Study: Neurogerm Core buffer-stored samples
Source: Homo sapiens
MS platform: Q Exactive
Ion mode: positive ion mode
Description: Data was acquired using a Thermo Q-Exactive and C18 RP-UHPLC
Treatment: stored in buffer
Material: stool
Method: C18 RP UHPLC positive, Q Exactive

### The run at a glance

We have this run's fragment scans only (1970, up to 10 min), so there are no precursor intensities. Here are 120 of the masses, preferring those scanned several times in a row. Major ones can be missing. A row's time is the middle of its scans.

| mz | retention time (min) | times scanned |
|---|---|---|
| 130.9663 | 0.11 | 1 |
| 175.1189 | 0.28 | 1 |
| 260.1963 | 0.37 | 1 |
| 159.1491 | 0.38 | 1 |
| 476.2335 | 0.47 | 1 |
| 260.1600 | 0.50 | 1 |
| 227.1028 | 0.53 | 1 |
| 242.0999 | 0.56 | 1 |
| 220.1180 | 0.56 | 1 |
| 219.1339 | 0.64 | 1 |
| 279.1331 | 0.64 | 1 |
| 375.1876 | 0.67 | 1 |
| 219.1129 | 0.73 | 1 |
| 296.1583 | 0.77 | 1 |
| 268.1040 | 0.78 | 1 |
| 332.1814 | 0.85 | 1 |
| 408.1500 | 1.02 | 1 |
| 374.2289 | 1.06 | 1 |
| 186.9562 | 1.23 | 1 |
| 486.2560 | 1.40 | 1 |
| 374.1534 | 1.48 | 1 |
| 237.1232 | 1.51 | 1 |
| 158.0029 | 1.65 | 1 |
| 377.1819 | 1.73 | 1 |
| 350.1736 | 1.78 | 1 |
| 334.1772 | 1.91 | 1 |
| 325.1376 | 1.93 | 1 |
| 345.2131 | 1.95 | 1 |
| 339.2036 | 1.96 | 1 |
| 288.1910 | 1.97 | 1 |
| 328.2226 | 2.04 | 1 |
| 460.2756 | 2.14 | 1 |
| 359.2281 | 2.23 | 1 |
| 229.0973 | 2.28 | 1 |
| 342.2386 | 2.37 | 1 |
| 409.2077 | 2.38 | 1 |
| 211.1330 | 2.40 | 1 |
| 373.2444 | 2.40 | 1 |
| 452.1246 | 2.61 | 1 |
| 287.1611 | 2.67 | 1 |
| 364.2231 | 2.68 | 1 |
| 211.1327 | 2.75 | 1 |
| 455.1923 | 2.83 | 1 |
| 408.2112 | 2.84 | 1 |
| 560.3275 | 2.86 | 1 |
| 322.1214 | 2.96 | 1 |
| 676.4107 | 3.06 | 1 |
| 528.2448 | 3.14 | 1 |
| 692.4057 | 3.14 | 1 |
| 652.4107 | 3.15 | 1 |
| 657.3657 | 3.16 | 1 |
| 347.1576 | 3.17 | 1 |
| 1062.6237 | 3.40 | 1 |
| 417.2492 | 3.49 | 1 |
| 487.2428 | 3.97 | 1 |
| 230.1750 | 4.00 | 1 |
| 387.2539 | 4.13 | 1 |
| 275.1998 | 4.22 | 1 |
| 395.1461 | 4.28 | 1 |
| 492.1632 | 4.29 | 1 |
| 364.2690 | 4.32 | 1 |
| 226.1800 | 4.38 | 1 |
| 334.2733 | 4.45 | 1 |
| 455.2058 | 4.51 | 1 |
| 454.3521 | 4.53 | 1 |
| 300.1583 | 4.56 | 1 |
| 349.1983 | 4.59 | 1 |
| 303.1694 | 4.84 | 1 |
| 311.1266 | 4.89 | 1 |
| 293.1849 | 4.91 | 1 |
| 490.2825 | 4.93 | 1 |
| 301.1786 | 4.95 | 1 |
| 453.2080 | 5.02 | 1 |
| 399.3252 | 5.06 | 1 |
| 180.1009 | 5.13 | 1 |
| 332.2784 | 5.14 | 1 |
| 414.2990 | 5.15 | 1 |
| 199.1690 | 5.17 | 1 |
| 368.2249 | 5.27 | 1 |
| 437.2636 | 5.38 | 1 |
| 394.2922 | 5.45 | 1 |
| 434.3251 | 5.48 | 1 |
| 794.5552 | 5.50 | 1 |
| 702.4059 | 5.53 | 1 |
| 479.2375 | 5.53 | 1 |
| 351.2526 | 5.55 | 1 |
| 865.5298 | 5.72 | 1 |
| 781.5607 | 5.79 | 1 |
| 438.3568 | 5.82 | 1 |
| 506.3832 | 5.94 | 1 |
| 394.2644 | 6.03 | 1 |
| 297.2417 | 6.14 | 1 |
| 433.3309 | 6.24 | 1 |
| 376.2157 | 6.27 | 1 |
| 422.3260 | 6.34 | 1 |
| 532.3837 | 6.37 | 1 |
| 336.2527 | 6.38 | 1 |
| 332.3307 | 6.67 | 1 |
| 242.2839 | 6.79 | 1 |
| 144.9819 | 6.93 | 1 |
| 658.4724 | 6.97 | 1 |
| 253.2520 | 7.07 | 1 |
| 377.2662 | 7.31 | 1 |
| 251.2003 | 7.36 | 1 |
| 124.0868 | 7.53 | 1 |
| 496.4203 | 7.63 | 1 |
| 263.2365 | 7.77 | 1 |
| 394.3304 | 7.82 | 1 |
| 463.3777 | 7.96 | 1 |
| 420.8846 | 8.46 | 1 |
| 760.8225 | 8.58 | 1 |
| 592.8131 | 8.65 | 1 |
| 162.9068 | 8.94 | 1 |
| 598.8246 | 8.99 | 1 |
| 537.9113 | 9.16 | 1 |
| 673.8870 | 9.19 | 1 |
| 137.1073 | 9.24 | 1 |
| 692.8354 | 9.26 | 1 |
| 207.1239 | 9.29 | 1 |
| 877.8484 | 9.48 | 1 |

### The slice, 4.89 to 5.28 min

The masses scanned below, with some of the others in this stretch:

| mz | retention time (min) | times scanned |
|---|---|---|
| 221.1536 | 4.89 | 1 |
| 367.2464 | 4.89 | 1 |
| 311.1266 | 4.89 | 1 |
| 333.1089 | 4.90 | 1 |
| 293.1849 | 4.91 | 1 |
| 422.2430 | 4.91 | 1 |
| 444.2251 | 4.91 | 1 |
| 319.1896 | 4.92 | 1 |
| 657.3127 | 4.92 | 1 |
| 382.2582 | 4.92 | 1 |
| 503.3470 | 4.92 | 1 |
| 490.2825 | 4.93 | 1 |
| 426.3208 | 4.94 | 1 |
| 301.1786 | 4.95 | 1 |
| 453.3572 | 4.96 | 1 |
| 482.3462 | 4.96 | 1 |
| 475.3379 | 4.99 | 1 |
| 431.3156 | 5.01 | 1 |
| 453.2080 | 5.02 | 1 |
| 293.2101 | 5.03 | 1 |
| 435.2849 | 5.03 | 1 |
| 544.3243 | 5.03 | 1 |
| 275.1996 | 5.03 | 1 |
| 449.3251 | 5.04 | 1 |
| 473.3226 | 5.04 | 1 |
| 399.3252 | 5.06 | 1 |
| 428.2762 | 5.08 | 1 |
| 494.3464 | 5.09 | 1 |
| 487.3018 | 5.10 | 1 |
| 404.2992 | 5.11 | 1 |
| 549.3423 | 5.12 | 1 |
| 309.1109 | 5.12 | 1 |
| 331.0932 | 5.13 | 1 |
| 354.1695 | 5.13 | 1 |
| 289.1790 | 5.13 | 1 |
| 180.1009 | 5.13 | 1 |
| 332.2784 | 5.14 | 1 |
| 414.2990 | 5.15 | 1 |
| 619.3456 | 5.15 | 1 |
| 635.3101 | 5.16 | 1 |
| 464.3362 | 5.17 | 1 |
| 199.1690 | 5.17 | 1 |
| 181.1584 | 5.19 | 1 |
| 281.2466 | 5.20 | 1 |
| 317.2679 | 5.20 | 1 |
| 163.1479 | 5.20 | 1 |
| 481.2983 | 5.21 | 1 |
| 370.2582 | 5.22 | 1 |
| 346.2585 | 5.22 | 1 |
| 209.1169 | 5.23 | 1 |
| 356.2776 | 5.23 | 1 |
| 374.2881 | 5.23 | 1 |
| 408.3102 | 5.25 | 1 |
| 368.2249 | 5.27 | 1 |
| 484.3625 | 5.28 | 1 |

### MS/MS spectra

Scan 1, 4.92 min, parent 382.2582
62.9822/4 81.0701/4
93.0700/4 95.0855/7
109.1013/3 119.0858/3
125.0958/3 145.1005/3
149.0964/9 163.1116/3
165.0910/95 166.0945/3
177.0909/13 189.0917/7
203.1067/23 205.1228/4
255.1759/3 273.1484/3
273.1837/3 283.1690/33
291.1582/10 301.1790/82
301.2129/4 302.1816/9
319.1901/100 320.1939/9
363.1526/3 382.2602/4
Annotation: Likely formula C21H32O5 ([M+NH4]+, ion C21H36NO5+).
Assigned peaks:
  95.0855: C7H11+
  149.0964: C10H13O+
  165.0910: C10H13O2+
  177.0909: C11H13O2+
  189.0917: C12H13O2+
  203.1067: C13H15O2+
  283.1690: C19H23O2+
  301.1790: C19H25O3+
  319.1901: C19H27O4+
  382.2602: precursor

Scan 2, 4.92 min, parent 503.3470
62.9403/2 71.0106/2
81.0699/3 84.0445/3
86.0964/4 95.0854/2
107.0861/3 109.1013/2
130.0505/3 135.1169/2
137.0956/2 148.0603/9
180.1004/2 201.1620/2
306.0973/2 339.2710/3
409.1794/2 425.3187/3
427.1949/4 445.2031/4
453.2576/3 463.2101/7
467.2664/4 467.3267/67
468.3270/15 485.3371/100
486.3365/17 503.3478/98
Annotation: Mass differences fit H2O to 485.3371, 2 H2O to 467.3267. Formula candidates: C29H47N2O5+, score 0.82. If C29H47N2O5+: fragment formulas: 485.3371 C29H45N2O4+, 467.3267 C29H43N2O3+, 148.0603 C5H10NO4+. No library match.

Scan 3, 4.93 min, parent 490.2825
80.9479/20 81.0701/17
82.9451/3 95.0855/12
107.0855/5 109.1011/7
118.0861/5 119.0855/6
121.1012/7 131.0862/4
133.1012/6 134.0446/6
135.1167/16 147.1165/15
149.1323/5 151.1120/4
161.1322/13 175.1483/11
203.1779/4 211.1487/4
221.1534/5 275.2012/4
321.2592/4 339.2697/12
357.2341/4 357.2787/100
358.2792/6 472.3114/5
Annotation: The ion is C24H44NO7S+.

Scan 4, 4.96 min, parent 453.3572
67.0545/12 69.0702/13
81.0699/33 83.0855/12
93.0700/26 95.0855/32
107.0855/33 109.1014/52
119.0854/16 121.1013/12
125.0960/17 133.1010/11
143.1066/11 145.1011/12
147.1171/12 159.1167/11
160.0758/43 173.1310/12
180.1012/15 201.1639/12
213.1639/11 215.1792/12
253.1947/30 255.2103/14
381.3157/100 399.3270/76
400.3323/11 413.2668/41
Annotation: [M+H]+ of C27H48O5; a weak lead is 5beta-Bufol, CC(CCCC(C)(O)CO)C1CCC2C3C(O)CC4CC(O)CCC4(C)C3CC(O)C12C or something close to it. Class: Steroids and steroid derivatives.
Assigned peaks:
  67.0545: C5H7+
  69.0702: C5H9+
  81.0699: C6H9+
  83.0855: C6H11+
  93.0700: C7H9+
  95.0855: C7H11+
  107.0855: C8H11+
  109.1014: C8H13+
  119.0854: C9H11+
  121.1013: C9H13+
  125.0960: C8H13O+
  133.1010: C10H13+
  143.1066: C8H15O2+
  145.1011: C11H13+
  147.1171: C11H15+
  159.1167: C12H15+
  201.1639: C15H21+
  213.1639: C16H21+
  215.1792: C16H23+
  381.3157: C27H41O+
  399.3270: C27H43O2+ loss of 3 H2O

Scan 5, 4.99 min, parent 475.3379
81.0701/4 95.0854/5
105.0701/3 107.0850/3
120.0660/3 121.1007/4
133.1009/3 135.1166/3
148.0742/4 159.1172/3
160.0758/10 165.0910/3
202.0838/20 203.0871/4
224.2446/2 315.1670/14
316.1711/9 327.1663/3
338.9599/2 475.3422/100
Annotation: Appears at about the same time as scan 4, and together they fit one molecule, C27H48O5, as [M+H]+ there and [M+Na]+ here. So this ion is probably C27H48NaO5+.

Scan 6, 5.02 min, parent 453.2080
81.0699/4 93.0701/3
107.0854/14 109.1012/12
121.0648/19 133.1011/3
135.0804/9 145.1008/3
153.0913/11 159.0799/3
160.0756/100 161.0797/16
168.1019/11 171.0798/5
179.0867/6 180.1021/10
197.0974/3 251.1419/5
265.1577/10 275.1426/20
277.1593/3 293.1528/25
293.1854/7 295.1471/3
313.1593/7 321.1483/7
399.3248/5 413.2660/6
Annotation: Likely formula C24H30F2O6 ([M+H]+, ion C24H31F2O6+). Some main peaks are unassigned, so the spectrum may be mixed.

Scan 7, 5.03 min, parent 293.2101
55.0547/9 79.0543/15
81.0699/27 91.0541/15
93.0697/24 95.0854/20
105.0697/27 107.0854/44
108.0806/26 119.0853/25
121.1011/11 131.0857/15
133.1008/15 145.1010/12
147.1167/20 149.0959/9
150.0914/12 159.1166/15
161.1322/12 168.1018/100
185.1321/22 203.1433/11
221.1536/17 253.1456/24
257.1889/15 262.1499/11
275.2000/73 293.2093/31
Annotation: The ion is C18H29O3+.
Assigned peaks:
  55.0547: C4H7+
  79.0543: C6H7+
  81.0699: C6H9+
  91.0541: C7H7+
  93.0697: C7H9+
  95.0854: C7H11+
  105.0697: C8H9+
  107.0854: C8H11+
  119.0853: C9H11+
  121.1011: C9H13+
  131.0857: C10H11+
  133.1008: C10H13+
  145.1010: C11H13+
  147.1167: C11H15+
  149.0959: C10H13O+
  159.1166: C12H15+
  161.1322: C12H17+
  203.1433: C14H19O+ loss of C4H10O2
  221.1536: C14H21O2+ loss of C4H8O
  257.1889: C18H25O+ loss of 2 H2O
  275.2000: C18H27O2+ loss of H2O
  293.2093: precursor

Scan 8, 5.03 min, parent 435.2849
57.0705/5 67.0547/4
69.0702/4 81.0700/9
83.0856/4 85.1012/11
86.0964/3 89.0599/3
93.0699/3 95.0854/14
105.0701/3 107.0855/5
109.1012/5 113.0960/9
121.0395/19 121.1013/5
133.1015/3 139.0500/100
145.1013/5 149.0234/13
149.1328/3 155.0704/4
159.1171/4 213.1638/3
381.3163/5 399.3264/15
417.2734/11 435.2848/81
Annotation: Ion formula probably C27H40NaO3+. Another ion of the same compound would help confirm this. Some main peaks are unassigned, so the spectrum may be mixed.

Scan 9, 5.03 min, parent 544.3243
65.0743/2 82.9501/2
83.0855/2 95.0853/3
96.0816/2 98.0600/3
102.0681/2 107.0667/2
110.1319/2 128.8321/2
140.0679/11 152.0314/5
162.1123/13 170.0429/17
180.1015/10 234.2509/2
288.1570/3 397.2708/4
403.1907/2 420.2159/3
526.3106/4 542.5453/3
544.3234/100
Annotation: Ion formula probably C29H47NNaO7+.
Assigned peaks:
  83.0855: C6H11+
  95.0853: C7H11+
  96.0816: C6H10N+
  98.0600: C5H8NO+
  140.0679: C5H11NNaO2+
  152.0314: C5H7NNaO3+
  162.1123: C7H16NO3+
  170.0429: C5H9NNaO4+
  180.1015: C10H14NO2+
  288.1570: C15H23NNaO3+
  397.2708: C24H38NaO3+
  420.2159: C23H32O7+•
  544.3234: precursor

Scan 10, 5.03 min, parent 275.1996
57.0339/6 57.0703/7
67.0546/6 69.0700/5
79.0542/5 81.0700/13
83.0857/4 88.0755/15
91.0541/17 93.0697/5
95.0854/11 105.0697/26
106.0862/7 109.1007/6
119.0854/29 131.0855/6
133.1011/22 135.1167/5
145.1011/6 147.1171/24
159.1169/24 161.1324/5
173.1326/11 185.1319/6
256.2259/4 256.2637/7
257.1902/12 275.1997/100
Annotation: Mass differences fit H2O to 257.1902. Low-mass fragments fit 173.1326 C13H17+, 161.1324 C12H17+, 159.1169 C12H15+, 147.1171 C11H15+, 145.1011 C11H13+, 135.1167 C10H15+, 133.1011 C10H13+, 131.0855 C10H11+, 119.0854 C9H11+, 109.1007 C8H13+, 105.0697 C8H9+, 95.0854 C7H11+, 93.0697 C7H9+, 91.0541 C7H7+, 83.0857 C6H11+, 81.0700 C6H9+, 79.0542 C6H7+, 69.0700 C5H9+, 67.0546 C5H7+, 57.0703 C4H9+, 57.0339 C3H5O+. Formula: undetermined. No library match.

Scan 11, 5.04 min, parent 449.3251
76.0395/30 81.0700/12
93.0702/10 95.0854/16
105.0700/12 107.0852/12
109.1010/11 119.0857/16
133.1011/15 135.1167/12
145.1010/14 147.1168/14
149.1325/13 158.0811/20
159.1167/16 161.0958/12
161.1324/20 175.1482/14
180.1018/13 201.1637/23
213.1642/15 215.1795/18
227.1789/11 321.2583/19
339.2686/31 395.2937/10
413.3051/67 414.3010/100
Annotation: The ion is C27H45O5+. Class: Steroids and steroid derivatives.
Assigned peaks:
  81.0700: C6H9+
  93.0702: C7H9+
  95.0854: C7H11+
  105.0700: C8H9+
  107.0852: C8H11+
  109.1010: C8H13+
  119.0857: C9H11+
  133.1011: C10H13+
  135.1167: C10H15+
  145.1010: C11H13+
  147.1168: C11H15+
  149.1325: C11H17+
  159.1167: C12H15+
  161.0958: C11H13O+
  161.1324: C12H17+
  175.1482: C13H19+
  201.1637: C15H21+
  213.1642: C16H21+
  215.1795: C16H23+
  227.1789: C17H23+
  321.2583: C24H33+
  339.2686: C24H35O+
  395.2937: C27H39O2+ loss of 3 H2O
  413.3051: C27H41O3+ loss of 2 H2O

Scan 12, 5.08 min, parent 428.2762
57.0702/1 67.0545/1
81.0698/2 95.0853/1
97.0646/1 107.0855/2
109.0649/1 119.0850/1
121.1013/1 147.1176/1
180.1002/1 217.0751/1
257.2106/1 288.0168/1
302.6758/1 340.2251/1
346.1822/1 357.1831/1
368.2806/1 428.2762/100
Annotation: Ion formula probably C24H39NNaO4+.
Assigned peaks:
  57.0702: C4H9+
  67.0545: C5H7+
  81.0698: C6H9+
  95.0853: C7H11+
  97.0646: C6H9O+
  107.0855: C8H11+
  109.0649: C7H9O+
  119.0850: C9H11+
  121.1013: C9H13+
  147.1176: C11H15+
  180.1002: C8H15NNaO2+
  257.2106: C15H29O3+
  340.2251: C20H31NNaO2+ loss of C4H8O2
  368.2806: C21H38NO4+ loss of C3HNa
  428.2762: precursor

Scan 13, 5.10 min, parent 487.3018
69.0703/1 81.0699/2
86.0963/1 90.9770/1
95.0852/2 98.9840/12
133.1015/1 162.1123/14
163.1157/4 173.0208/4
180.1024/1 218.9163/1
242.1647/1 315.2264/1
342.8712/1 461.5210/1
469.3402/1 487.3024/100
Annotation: Likely formula C27H44O6 ([M+Na]+, ion C27H44NaO6+). This scan alone may not settle the call.
Assigned peaks:
  69.0703: C5H9+
  81.0699: C6H9+
  95.0852: C7H11+
  133.1015: C10H13+
  173.0208: C8H6NaO3+
  487.3024: precursor

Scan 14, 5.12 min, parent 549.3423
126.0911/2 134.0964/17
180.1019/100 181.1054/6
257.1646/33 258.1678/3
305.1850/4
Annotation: Low-mass fragments fit 134.0964 C9H12N+. Formula candidates: C32H45N4O4+, score 0.12. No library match.

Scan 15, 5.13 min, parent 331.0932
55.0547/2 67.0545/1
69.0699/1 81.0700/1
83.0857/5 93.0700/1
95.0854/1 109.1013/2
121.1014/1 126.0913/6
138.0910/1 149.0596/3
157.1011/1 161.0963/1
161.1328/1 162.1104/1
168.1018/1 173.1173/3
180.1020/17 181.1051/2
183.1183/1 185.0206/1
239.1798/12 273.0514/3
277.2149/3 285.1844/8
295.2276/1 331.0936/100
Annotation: The ion is C19H16NaO4+. Another ion of the same compound would help confirm this.

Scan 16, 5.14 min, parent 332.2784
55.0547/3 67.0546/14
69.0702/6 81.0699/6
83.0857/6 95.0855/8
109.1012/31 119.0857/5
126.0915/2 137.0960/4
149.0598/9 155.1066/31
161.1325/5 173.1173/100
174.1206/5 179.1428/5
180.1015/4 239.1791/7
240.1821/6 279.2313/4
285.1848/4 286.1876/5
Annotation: Likely formula C18H34O4 ([M+NH4]+, ion C18H38NO4+). Class: Fatty Acyls.
Assigned peaks:
  67.0546: C5H7+
  69.0702: C5H9+
  81.0699: C6H9+
  83.0857: C6H11+
  95.0855: C7H11+
  109.1012: C8H13+
  119.0857: C9H11+
  155.1066: C9H15O2+
  161.1325: C12H17+
  173.1173: C9H17O3+
  179.1428: C12H19O+

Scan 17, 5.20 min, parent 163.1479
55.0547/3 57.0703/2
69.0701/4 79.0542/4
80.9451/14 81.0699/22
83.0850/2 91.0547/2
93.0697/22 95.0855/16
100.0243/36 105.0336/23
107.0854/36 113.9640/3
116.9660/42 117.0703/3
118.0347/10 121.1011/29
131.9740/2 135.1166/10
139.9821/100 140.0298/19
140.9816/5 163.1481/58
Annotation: The ion is C12H19+. Some main peaks are unassigned, so the spectrum may be mixed.

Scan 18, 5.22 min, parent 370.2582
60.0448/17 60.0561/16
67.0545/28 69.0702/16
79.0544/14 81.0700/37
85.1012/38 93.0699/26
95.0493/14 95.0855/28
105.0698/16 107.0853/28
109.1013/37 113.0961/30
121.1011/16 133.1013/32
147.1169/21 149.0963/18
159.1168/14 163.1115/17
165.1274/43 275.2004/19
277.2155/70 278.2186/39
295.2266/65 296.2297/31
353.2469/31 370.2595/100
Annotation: Ion formula probably C20H36NO5+.
Assigned peaks:
  60.0448: C2H6NO+
  67.0545: C5H7+
  69.0702: C5H9+
  79.0544: C6H7+
  81.0700: C6H9+
  85.1012: C6H13+
  93.0699: C7H9+
  95.0493: C6H7O+
  95.0855: C7H11+
  105.0698: C8H9+
  107.0853: C8H11+
  109.1013: C8H13+
  113.0961: C7H13O+
  121.1011: C9H13+
  133.1013: C10H13+
  147.1169: C11H15+
  149.0963: C10H13O+
  159.1168: C12H15+
  163.1115: C11H15O+
  165.1274: C11H17O+
  275.2004: C18H27O2+
  277.2155: C18H29O2+ loss of C2H7NO3
  295.2266: C18H31O3+ loss of C2H5NO2
  370.2595: precursor

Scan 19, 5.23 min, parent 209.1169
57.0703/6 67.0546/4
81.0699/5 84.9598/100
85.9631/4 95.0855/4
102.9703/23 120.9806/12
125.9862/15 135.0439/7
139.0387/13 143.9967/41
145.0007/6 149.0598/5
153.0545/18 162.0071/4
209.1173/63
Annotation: Ion formula probably C12H17O3+. The call may need more than this one scan. Some main peaks are unassigned, so the spectrum may be mixed.

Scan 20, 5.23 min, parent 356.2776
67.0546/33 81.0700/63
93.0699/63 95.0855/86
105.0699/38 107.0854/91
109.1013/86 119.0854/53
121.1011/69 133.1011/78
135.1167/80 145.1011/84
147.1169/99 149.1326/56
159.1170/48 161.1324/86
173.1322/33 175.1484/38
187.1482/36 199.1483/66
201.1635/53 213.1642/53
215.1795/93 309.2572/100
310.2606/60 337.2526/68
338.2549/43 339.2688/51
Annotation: Low-mass fragments fit 149.1326 C11H17+, 147.1169 C11H15+, 145.1011 C11H13+, 135.1167 C10H15+, 133.1011 C10H13+, 121.1011 C9H13+, 119.0854 C9H11+, 109.1013 C8H13+, 107.0854 C8H11+, 105.0699 C8H9+, 95.0855 C7H11+, 93.0699 C7H9+, 81.0700 C6H9+, 67.0546 C5H7+. Formula: undetermined. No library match.

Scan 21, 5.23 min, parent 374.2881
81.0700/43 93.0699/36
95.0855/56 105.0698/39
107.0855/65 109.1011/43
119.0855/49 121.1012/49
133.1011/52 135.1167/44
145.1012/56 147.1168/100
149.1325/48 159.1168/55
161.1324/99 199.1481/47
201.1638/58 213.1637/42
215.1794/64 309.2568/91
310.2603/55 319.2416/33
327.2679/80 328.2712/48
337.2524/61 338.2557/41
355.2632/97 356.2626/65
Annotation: Low-mass fragments fit 161.1324 C12H17+, 159.1168 C12H15+, 149.1325 C11H17+, 147.1168 C11H15+, 145.1012 C11H13+, 135.1167 C10H15+, 133.1011 C10H13+, 121.1012 C9H13+, 119.0855 C9H11+, 109.1011 C8H13+, 107.0855 C8H11+, 105.0698 C8H9+, 95.0855 C7H11+, 93.0699 C7H9+, 81.0700 C6H9+. Formula: undetermined. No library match.

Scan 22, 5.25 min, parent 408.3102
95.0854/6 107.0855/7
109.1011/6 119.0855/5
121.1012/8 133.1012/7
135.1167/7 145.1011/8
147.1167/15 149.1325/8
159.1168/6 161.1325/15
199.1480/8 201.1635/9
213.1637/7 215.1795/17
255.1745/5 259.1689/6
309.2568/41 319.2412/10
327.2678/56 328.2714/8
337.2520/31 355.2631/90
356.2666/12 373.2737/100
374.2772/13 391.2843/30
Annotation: Tentatively 12-Ketolithocholic acid, CC(CCC(=O)O)C1CCC2C3CCC4CC(O)CCC4(C)C3CC(=O)C12C (C24H38O4, [M+NH4]+). Class: Steroids and steroid derivatives.
Structure candidates for C24H38O4 [M+NH4]+, most likely first:
  12-Ketolithocholic acid, CC(CCC(=O)O)C1CCC2C3CCC4CC(O)CCC4(C)C3CC(=O)C12C: 0.57
  7beta-Hydroxy-12-oxo-5beta-cholan-24-oic Acid, CC(CCC(=O)O)C1CCC2C3C(O)CC4CCCCC4(C)C3CC(=O)C12C: 0.07
  3a,7k-chenodeoxy-cholic-acid, CC(CCC(=O)O)C1CCC2C3C(=O)CC4CC(O)CCC4(C)C3CCC12C: 0.06
  none of these: 0.30
Assigned peaks:
  95.0854: C7H11+
  107.0855: C8H11+
  109.1011: C8H13+
  119.0855: C9H11+
  121.1012: C9H13+
  133.1012: C10H13+
  135.1167: C10H15+
  145.1011: C11H13+
  147.1167: C11H15+
  149.1325: C11H17+
  159.1168: C12H15+
  161.1325: C12H17+
  199.1480: C15H19+
  201.1635: C15H21+
  213.1637: C16H21+
  215.1795: C16H23+
  309.2568: C23H33+
  319.2412: C24H31+
  327.2678: C23H35O+
  337.2520: C24H33O+
  355.2631: C24H35O2+ loss of 2 H2O + NH3
  373.2737: C24H37O3+ loss of H2O + NH3
  391.2843: C24H39O4+ loss of NH3

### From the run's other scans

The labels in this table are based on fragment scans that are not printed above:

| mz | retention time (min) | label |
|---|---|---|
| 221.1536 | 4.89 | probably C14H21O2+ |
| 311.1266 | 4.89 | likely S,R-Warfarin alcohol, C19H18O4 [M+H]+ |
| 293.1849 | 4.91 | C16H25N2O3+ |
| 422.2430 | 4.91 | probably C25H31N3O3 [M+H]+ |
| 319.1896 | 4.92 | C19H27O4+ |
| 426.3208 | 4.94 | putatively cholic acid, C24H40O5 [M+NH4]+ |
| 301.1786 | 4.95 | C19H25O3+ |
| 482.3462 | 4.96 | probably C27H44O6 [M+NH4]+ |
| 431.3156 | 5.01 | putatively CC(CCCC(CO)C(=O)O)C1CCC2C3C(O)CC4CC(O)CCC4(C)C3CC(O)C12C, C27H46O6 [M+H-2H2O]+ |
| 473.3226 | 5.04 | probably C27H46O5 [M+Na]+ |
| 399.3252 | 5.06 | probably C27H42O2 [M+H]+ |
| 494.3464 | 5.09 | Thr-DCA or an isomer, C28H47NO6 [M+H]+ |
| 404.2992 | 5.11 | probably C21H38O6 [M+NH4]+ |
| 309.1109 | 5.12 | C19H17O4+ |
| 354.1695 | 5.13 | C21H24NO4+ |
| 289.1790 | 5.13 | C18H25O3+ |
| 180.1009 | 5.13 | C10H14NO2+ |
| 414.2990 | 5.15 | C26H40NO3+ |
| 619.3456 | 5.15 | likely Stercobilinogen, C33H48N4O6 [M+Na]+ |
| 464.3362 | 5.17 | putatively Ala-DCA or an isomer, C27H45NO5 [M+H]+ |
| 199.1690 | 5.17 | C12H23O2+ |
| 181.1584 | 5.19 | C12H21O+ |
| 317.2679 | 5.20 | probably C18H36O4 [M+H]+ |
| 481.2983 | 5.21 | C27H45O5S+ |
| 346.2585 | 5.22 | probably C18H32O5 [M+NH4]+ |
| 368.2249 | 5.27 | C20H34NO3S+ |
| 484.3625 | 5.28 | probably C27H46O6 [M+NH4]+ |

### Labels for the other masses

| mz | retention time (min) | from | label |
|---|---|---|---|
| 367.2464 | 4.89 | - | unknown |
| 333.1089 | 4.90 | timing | probably [M+Na]+ of the molecule that gives 311.1266 (likely S,R-Warfarin alcohol) |
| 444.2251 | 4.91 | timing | probably [M+Na]+ of the molecule that gives 422.2430 (C25H31N3O3) |
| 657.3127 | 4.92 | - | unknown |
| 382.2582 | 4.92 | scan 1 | probably C21H32O5 [M+NH4]+ |
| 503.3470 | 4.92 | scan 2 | unknown |
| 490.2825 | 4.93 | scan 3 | probably C24H44NO7S+ |
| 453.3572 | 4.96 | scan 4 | tentatively 5beta-Bufol or an isomer, C27H48O5 [M+H]+ |
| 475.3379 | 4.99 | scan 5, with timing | probably [M+Na]+ of the molecule that gives 453.3572 (tentatively 5beta-Bufol or an isomer) |
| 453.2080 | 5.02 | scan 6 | probably C24H30F2O6 [M+H]+ (the spectrum may be mixed) |
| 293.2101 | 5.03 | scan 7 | C18H29O3+ |
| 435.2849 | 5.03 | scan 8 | tentatively C27H40NaO3+ (the spectrum may be mixed) |
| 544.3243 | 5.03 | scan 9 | tentatively C29H47NNaO7+ |
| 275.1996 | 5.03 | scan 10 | unknown |
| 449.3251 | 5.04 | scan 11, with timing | probably [M+H-H2O]+ of the molecule that gives 431.3156 (C27H46O6) |
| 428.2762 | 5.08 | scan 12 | tentatively C24H39NNaO4+ |
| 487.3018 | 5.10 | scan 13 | probably C27H44O6 [M+Na]+ |
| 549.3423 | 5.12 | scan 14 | unknown |
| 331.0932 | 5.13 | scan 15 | probably C19H16NaO4+ |
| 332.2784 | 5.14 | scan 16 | probably C18H34O4 [M+NH4]+ |
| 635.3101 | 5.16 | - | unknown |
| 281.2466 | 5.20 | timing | probably [M+H-2H2O]+ of the molecule that gives 317.2679 (C18H36O4) |
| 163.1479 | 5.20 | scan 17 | probably C12H19+ (the spectrum may be mixed) |
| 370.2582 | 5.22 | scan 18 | tentatively C20H36NO5+ |
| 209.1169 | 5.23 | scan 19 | tentatively C12H17O3+ (the spectrum may be mixed) |
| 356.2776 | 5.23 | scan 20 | unknown |
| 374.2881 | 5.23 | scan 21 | unknown |
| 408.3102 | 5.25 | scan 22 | tentatively 12-Ketolithocholic acid, C24H38O4 [M+NH4]+ |

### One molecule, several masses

- At 4.89 min, 2 masses probably come from one molecule, likely S,R-Warfarin alcohol (C19H18O4): 311.1266 [M+H]+ and 333.1089 [M+Na]+.
- At 4.91 min, 2 masses probably come from one molecule, C25H31N3O3: 422.2430 [M+H]+ and 444.2251 [M+Na]+.
- At 4.96 min, 2 masses probably come from one molecule, tentatively 5beta-Bufol or an isomer (C27H48O5): 453.3572 [M+H]+ and 475.3379 [M+Na]+.
- At 5.01 min, 2 masses probably come from one molecule, putatively CC(CCCC(CO)C(=O)O)C1CCC2C3C(O)CC4CC(O)CCC4(C)C3CC(O)C12C (C27H46O6): 431.3156 [M+H-2H2O]+ and 449.3251 [M+H-H2O]+.
- At 5.20 min, 2 masses probably come from one molecule, C18H36O4: 317.2679 [M+H]+ and 281.2466 [M+H-2H2O]+.